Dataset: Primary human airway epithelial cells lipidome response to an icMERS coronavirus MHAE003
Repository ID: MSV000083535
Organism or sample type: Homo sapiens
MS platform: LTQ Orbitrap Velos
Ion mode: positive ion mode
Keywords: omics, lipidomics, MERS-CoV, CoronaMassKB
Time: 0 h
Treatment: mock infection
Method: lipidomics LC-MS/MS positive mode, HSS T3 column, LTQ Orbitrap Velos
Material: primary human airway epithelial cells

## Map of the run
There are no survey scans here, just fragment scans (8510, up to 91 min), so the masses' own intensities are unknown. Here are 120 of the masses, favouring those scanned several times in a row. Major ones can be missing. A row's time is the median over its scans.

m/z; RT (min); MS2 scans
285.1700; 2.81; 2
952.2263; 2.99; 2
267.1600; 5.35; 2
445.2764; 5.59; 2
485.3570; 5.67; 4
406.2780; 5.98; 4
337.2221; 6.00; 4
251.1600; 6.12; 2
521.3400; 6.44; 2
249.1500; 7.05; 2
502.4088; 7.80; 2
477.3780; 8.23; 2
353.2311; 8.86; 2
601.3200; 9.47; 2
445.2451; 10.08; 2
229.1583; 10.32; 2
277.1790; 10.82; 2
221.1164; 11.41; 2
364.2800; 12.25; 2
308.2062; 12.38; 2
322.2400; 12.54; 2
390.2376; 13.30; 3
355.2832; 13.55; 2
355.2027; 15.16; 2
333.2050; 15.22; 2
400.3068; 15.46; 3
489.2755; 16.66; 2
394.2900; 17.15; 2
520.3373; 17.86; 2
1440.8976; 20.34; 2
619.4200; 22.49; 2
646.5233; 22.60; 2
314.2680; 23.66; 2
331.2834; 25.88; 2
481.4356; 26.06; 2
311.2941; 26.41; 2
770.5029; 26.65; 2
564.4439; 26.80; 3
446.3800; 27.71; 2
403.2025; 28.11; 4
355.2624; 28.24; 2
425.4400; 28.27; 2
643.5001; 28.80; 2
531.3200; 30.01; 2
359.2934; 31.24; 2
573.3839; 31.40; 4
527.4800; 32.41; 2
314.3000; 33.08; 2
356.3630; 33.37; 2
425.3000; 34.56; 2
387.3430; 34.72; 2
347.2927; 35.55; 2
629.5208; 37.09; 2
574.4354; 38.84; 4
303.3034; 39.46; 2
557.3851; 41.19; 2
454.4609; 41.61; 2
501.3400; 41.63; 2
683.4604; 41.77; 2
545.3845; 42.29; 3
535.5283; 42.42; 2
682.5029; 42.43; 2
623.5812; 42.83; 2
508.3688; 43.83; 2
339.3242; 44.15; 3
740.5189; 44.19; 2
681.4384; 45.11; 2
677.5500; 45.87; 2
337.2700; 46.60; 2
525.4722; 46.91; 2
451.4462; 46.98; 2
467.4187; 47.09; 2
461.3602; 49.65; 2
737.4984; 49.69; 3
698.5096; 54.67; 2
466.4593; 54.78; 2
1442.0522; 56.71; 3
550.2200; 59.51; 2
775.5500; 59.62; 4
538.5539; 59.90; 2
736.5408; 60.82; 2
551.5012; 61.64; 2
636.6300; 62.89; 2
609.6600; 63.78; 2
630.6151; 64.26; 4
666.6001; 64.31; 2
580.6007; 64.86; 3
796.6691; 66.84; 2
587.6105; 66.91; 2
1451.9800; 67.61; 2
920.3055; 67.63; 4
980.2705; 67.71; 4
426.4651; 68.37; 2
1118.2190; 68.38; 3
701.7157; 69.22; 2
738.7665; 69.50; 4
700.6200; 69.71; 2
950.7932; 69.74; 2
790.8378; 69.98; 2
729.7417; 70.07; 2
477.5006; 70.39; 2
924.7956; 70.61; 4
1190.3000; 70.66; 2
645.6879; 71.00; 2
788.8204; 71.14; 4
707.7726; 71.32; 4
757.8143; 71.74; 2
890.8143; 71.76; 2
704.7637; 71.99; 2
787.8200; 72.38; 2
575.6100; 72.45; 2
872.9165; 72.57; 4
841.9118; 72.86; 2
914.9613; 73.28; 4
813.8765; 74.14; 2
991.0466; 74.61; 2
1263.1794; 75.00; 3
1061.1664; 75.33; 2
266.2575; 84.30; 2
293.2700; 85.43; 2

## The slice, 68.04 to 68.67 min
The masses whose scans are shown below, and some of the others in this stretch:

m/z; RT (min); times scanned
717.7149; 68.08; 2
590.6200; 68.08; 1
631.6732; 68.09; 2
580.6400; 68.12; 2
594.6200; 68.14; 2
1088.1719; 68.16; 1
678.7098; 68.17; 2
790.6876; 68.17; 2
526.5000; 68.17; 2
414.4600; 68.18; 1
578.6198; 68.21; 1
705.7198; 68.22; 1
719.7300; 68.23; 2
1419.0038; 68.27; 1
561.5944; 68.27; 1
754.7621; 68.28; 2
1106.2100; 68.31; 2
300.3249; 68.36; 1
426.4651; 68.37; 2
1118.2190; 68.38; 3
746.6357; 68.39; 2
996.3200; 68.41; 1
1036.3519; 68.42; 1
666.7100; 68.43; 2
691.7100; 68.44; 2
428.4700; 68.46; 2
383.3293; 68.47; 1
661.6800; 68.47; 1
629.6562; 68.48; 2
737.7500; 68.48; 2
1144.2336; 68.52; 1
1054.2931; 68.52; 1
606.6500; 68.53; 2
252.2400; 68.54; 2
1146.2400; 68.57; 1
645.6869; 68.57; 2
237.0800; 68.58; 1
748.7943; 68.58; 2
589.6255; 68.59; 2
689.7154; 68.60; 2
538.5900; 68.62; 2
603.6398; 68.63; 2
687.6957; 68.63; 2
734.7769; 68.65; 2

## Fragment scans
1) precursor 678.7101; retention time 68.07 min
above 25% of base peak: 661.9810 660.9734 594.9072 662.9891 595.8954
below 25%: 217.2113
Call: Reads as inorganic or metal-containing ion. Confidence 0.80.

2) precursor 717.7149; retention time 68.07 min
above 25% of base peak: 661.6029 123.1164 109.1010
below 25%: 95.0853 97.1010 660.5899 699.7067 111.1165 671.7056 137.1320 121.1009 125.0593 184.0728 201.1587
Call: Mass differences fit H2O to 699.7067. Small ions: 137.1320 C10H17+, 123.1164 C9H15+, 121.1009 C9H13+, 111.1165 C8H15+, 109.1010 C8H13+, 97.1010 C7H13+, 95.0853 C7H11+. Formula: undetermined. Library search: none.

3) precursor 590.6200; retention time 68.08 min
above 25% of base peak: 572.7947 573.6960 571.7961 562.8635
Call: Tentative composition C40H80NO+.

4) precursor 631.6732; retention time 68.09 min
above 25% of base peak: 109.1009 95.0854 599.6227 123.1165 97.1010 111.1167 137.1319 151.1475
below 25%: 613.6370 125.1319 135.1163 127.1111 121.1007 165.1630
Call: Small ions: 165.1630 C12H21+, 151.1475 C11H19+, 137.1319 C10H17+, 135.1163 C10H15+, 125.1319 C9H17+, 123.1165 C9H15+, 121.1007 C9H13+, 111.1167 C8H15+, 109.1009 C8H13+, 97.1010 C7H13+, 95.0854 C7H11+. Formula: undetermined. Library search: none.

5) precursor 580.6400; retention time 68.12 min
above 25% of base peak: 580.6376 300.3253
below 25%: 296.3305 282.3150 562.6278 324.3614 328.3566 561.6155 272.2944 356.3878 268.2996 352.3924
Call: C39H82NO+; most likely C39H81NO as [M+H]+. No structure assigned. Confidence 0.74. Class: Organonitrogen compounds.
Fragment ions: 268.2996 = C18H38N+; 272.2944 = C17H38NO+; 282.3150 = C19H40N+; 296.3305 = C20H42N+; 300.3253 = C19H42NO+; 324.3614 = C22H46N+; 328.3566 = C21H46NO+; 356.3878 = C23H50NO+; 562.6278 = C39H80N+ loss of H2O; 580.6376 = precursor

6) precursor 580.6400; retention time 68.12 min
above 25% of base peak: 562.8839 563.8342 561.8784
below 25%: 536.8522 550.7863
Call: Composition C39H82NO+; not identified further. This scan alone may not settle the call.

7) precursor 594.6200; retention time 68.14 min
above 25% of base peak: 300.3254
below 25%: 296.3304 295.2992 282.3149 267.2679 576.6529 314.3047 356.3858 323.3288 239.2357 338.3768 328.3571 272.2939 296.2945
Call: Reads as inorganic or metal-containing ion. This scan alone may not settle the call. Confidence 0.78.

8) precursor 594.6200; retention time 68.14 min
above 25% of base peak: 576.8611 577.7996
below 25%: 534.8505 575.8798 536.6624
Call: Reads as inorganic or metal-containing ion. This scan alone may not settle the call. Confidence 0.78.

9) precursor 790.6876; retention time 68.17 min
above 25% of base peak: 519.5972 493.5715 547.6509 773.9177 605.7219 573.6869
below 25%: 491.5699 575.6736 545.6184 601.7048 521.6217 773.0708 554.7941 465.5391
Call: Composition C49H92NO6+; not identified further. This scan alone may not settle the call.

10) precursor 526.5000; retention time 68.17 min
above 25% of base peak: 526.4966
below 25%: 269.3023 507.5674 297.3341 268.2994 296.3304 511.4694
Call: Reads as inorganic or metal-containing ion. This scan alone may not settle the call. Confidence 0.75.

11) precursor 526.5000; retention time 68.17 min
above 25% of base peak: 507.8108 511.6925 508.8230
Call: Reads as inorganic or metal-containing ion. This scan alone may not settle the call. Confidence 0.76.

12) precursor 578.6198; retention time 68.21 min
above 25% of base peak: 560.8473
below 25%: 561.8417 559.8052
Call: Composition C39H80NO+; not identified further. This scan alone may not settle the call.

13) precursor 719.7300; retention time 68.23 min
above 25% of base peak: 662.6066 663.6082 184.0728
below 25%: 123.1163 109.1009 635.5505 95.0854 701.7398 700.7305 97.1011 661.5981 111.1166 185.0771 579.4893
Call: Small ions: 123.1163 C9H15+, 111.1166 C8H15+, 109.1009 C8H13+, 97.1011 C7H13+, 95.0854 C7H11+. Formula: undetermined. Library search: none.

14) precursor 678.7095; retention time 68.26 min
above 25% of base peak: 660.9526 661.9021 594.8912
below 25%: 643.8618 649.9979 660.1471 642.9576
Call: Reads as inorganic or metal-containing ion. This scan alone may not settle the call. Confidence 0.78.

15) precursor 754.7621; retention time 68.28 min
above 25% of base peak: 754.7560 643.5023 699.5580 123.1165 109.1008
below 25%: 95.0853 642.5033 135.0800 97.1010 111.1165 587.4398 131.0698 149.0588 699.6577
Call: Small ions: 123.1165 C9H15+, 111.1165 C8H15+, 109.1008 C8H13+, 97.1010 C7H13+, 95.0853 C7H11+. Formula: undetermined. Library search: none.

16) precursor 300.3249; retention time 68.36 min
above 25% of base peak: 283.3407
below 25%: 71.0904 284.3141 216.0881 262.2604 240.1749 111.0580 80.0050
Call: Tentative composition C19H42NO+. This scan alone may not settle the call. Much of the strong signal is not assigned to this ion.

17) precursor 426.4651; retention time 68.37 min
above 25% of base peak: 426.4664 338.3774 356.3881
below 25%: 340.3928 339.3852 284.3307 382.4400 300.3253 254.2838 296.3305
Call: Composition C28H60NO+; not identified further. Confidence 0.98.
Fragment ions: 338.3774 = C23H48N+ loss of C5H12O; 340.3928 = C23H50N+ loss of C5H10O; 356.3881 = C23H50NO+ loss of C5H10; 426.4664 = precursor

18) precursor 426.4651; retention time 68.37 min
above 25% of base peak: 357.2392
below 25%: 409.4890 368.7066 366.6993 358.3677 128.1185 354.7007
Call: Composition C28H60NO+; not identified further. This scan alone may not settle the call.

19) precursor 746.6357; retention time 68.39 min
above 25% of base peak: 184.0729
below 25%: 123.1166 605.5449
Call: Ranked ion formulas (unconfirmed): C43H89NO6P+ 0.18. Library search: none.

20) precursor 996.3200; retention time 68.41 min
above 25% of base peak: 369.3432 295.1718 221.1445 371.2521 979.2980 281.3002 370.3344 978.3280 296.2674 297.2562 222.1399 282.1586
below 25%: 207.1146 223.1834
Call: Reads as siloxane background ion. This scan alone may not settle the call. Confidence 0.87.

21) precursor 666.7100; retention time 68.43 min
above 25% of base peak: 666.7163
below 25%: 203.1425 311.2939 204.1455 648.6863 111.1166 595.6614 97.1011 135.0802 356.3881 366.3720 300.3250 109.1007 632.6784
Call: Small ions: 111.1166 C8H15+, 109.1007 C8H13+, 97.1011 C7H13+. Formula: undetermined. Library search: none.

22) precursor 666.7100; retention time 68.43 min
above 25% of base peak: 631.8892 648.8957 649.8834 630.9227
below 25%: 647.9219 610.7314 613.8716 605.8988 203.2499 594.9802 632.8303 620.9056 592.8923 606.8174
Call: Tentative composition C44H92NO2+. This scan alone may not settle the call.

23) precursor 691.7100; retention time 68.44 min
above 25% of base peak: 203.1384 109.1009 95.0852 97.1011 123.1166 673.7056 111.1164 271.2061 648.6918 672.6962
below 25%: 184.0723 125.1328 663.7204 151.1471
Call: Small ions: 125.1328 C9H17+, 123.1166 C9H15+, 111.1164 C8H15+, 109.1009 C8H13+, 97.1011 C7H13+, 95.0852 C7H11+. Formula: undetermined. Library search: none.

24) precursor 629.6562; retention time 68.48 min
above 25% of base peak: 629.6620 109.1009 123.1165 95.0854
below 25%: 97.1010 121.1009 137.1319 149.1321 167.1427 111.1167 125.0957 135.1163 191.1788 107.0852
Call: Tentative composition C44H85O+. Confidence 0.77.
Fragment ions: 95.0854 = C7H11+; 97.1010 = C7H13+; 107.0852 = C8H11+; 109.1009 = C8H13+; 111.1167 = C8H15+; 121.1009 = C9H13+; 123.1165 = C9H15+; 125.0957 = C8H13O+; 135.1163 = C10H15+; 137.1319 = C10H17+; 149.1321 = C11H17+; 167.1427 = C11H19O+; 191.1788 = C14H23+; 629.6620 = precursor

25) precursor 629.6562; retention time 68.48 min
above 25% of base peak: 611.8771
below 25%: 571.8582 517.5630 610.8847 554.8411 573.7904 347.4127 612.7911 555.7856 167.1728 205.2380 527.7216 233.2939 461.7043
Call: Tentative composition C44H85O+. This scan alone may not settle the call.

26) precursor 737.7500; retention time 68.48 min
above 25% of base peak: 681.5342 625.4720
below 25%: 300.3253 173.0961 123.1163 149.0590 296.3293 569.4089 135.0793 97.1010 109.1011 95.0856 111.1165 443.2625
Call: Small ions: 123.1163 C9H15+, 111.1165 C8H15+, 109.1011 C8H13+, 97.1010 C7H13+, 95.0856 C7H11+. Formula: undetermined. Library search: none.

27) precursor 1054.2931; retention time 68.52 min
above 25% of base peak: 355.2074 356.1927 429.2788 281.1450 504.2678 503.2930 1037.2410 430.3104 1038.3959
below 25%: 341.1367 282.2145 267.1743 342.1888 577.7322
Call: Reads as siloxane background ion. This scan alone may not settle the call. Confidence 0.93.

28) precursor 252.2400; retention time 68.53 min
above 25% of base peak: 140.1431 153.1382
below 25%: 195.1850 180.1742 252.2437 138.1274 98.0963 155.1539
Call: C15H30N3+; most likely C15H29N3 as [M+H]+. No structure assigned. Confidence 0.76.
Fragment ions: 138.1274 = C9H16N+; 140.1431 = C9H18N+; 153.1382 = C9H17N2+ loss of C6H13N; 180.1742 = C12H22N+ loss of C3H8N2; 195.1850 = C12H23N2+ loss of C3H7N; 252.2437 = precursor

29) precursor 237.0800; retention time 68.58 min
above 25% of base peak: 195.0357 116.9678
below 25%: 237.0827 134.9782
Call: Reads as inorganic or metal-containing ion. Confidence 0.93.

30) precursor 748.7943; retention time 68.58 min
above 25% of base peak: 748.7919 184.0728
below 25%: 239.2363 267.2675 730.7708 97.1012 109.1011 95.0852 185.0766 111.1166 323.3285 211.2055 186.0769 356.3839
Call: Small ions: 111.1166 C8H15+, 109.1011 C8H13+, 97.1012 C7H13+, 95.0852 C7H11+. Formula: undetermined. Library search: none.

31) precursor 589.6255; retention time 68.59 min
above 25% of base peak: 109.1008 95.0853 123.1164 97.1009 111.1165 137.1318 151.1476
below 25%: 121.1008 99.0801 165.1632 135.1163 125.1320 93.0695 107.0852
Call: Ranked ion formulas (unconfirmed): C41H81O+ 0.87. If right, neutral C41H80O, [M+H]+. Under C41H81O+: assigned ions: 165.1632 C12H21+, 151.1476 C11H19+, 137.1318 C10H17+, 135.1163 C10H15+, 125.1320 C9H17+, 123.1164 C9H15+, 121.1008 C9H13+, 111.1165 C8H15+, 109.1008 C8H13+, 107.0852 C8H11+, 99.0801 C6H11O+, 97.1009 C7H13+, 95.0853 C7H11+, 93.0695 C7H9+. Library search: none.

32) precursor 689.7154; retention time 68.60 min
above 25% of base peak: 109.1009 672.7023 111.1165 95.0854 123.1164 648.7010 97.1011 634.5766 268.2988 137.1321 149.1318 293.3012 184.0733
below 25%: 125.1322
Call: Small ions: 149.1318 C11H17+, 137.1321 C10H17+, 125.1322 C9H17+, 123.1164 C9H15+, 111.1165 C8H15+, 109.1009 C8H13+, 97.1011 C7H13+, 95.0854 C7H11+. Formula: undetermined. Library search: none.

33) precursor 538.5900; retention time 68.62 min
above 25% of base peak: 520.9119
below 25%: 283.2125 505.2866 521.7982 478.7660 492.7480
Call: Tentative composition C36H76NO+.

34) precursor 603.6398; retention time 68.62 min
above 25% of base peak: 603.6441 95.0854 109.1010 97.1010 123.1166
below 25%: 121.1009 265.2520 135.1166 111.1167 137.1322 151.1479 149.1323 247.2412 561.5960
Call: Mass differences fit C3H6 to 561.5960. Ranked ion formulas (unconfirmed): C42H83O+ 0.74. If right, neutral C42H82O, [M+H]+. Under C42H83O+: fragments: 561.5960 C39H77O+, 265.2520 C18H33O+, 247.2412 C18H31+, 151.1479 C11H19+, 149.1323 C11H17+, 137.1322 C10H17+, 135.1166 C10H15+, 123.1166 C9H15+, 121.1009 C9H13+, 111.1167 C8H15+, 109.1010 C8H13+, 97.1010 C7H13+, 95.0854 C7H11+. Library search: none.

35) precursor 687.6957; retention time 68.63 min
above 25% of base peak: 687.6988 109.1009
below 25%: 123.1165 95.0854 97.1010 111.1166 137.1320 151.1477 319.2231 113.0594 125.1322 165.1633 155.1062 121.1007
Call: Small ions: 165.1633 C12H21+, 151.1477 C11H19+, 137.1320 C10H17+, 125.1322 C9H17+, 123.1165 C9H15+, 121.1007 C9H13+, 111.1166 C8H15+, 109.1009 C8H13+, 97.1010 C7H13+, 95.0854 C7H11+. Ranked ion formulas (unconfirmed): C47H91O2+ 0.46. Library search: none.

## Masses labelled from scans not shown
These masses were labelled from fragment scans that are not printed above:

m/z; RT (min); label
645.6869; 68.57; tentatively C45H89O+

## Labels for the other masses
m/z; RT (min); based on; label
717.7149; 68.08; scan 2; unlabelled
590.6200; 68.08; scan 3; tentatively C40H80NO+
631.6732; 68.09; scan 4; unlabelled
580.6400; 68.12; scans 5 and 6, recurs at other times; probably C39H81NO [M+H]+ (perhaps background, or a peak's tail)
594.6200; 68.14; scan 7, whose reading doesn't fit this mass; unlabelled
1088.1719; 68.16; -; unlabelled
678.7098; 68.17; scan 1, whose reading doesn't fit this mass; unlabelled
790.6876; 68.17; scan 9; probably C49H92NO6+
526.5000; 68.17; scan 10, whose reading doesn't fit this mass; unlabelled
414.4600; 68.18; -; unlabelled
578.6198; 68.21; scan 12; probably C39H80NO+
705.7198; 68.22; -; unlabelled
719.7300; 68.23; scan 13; unlabelled
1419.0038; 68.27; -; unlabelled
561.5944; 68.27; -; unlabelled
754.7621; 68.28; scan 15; unlabelled
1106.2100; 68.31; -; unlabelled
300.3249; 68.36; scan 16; tentatively C19H42NO+ (the spectrum may be mixed)
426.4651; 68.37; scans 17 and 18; C28H60NO+
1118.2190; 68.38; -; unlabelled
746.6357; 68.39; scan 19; unlabelled
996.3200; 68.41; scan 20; probably a siloxane background ion
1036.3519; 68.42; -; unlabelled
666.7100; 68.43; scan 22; tentatively C44H92NO2+
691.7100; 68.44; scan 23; unlabelled
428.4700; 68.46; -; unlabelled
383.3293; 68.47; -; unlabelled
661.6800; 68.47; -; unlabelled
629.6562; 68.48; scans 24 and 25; tentatively C44H85O+
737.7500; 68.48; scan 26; unlabelled
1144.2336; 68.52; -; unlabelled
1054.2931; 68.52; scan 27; probably a siloxane background ion
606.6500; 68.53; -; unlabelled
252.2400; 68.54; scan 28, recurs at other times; probably C15H29N3 [M+H]+ (perhaps background, or a peak's tail)
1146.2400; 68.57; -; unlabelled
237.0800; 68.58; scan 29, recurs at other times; probably an inorganic or metal-containing ion (perhaps background, or a peak's tail)
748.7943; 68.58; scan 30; unlabelled
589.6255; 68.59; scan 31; unlabelled
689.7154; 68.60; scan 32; unlabelled
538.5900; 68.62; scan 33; tentatively C36H76NO+
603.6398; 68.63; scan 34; unlabelled
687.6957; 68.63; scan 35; unlabelled
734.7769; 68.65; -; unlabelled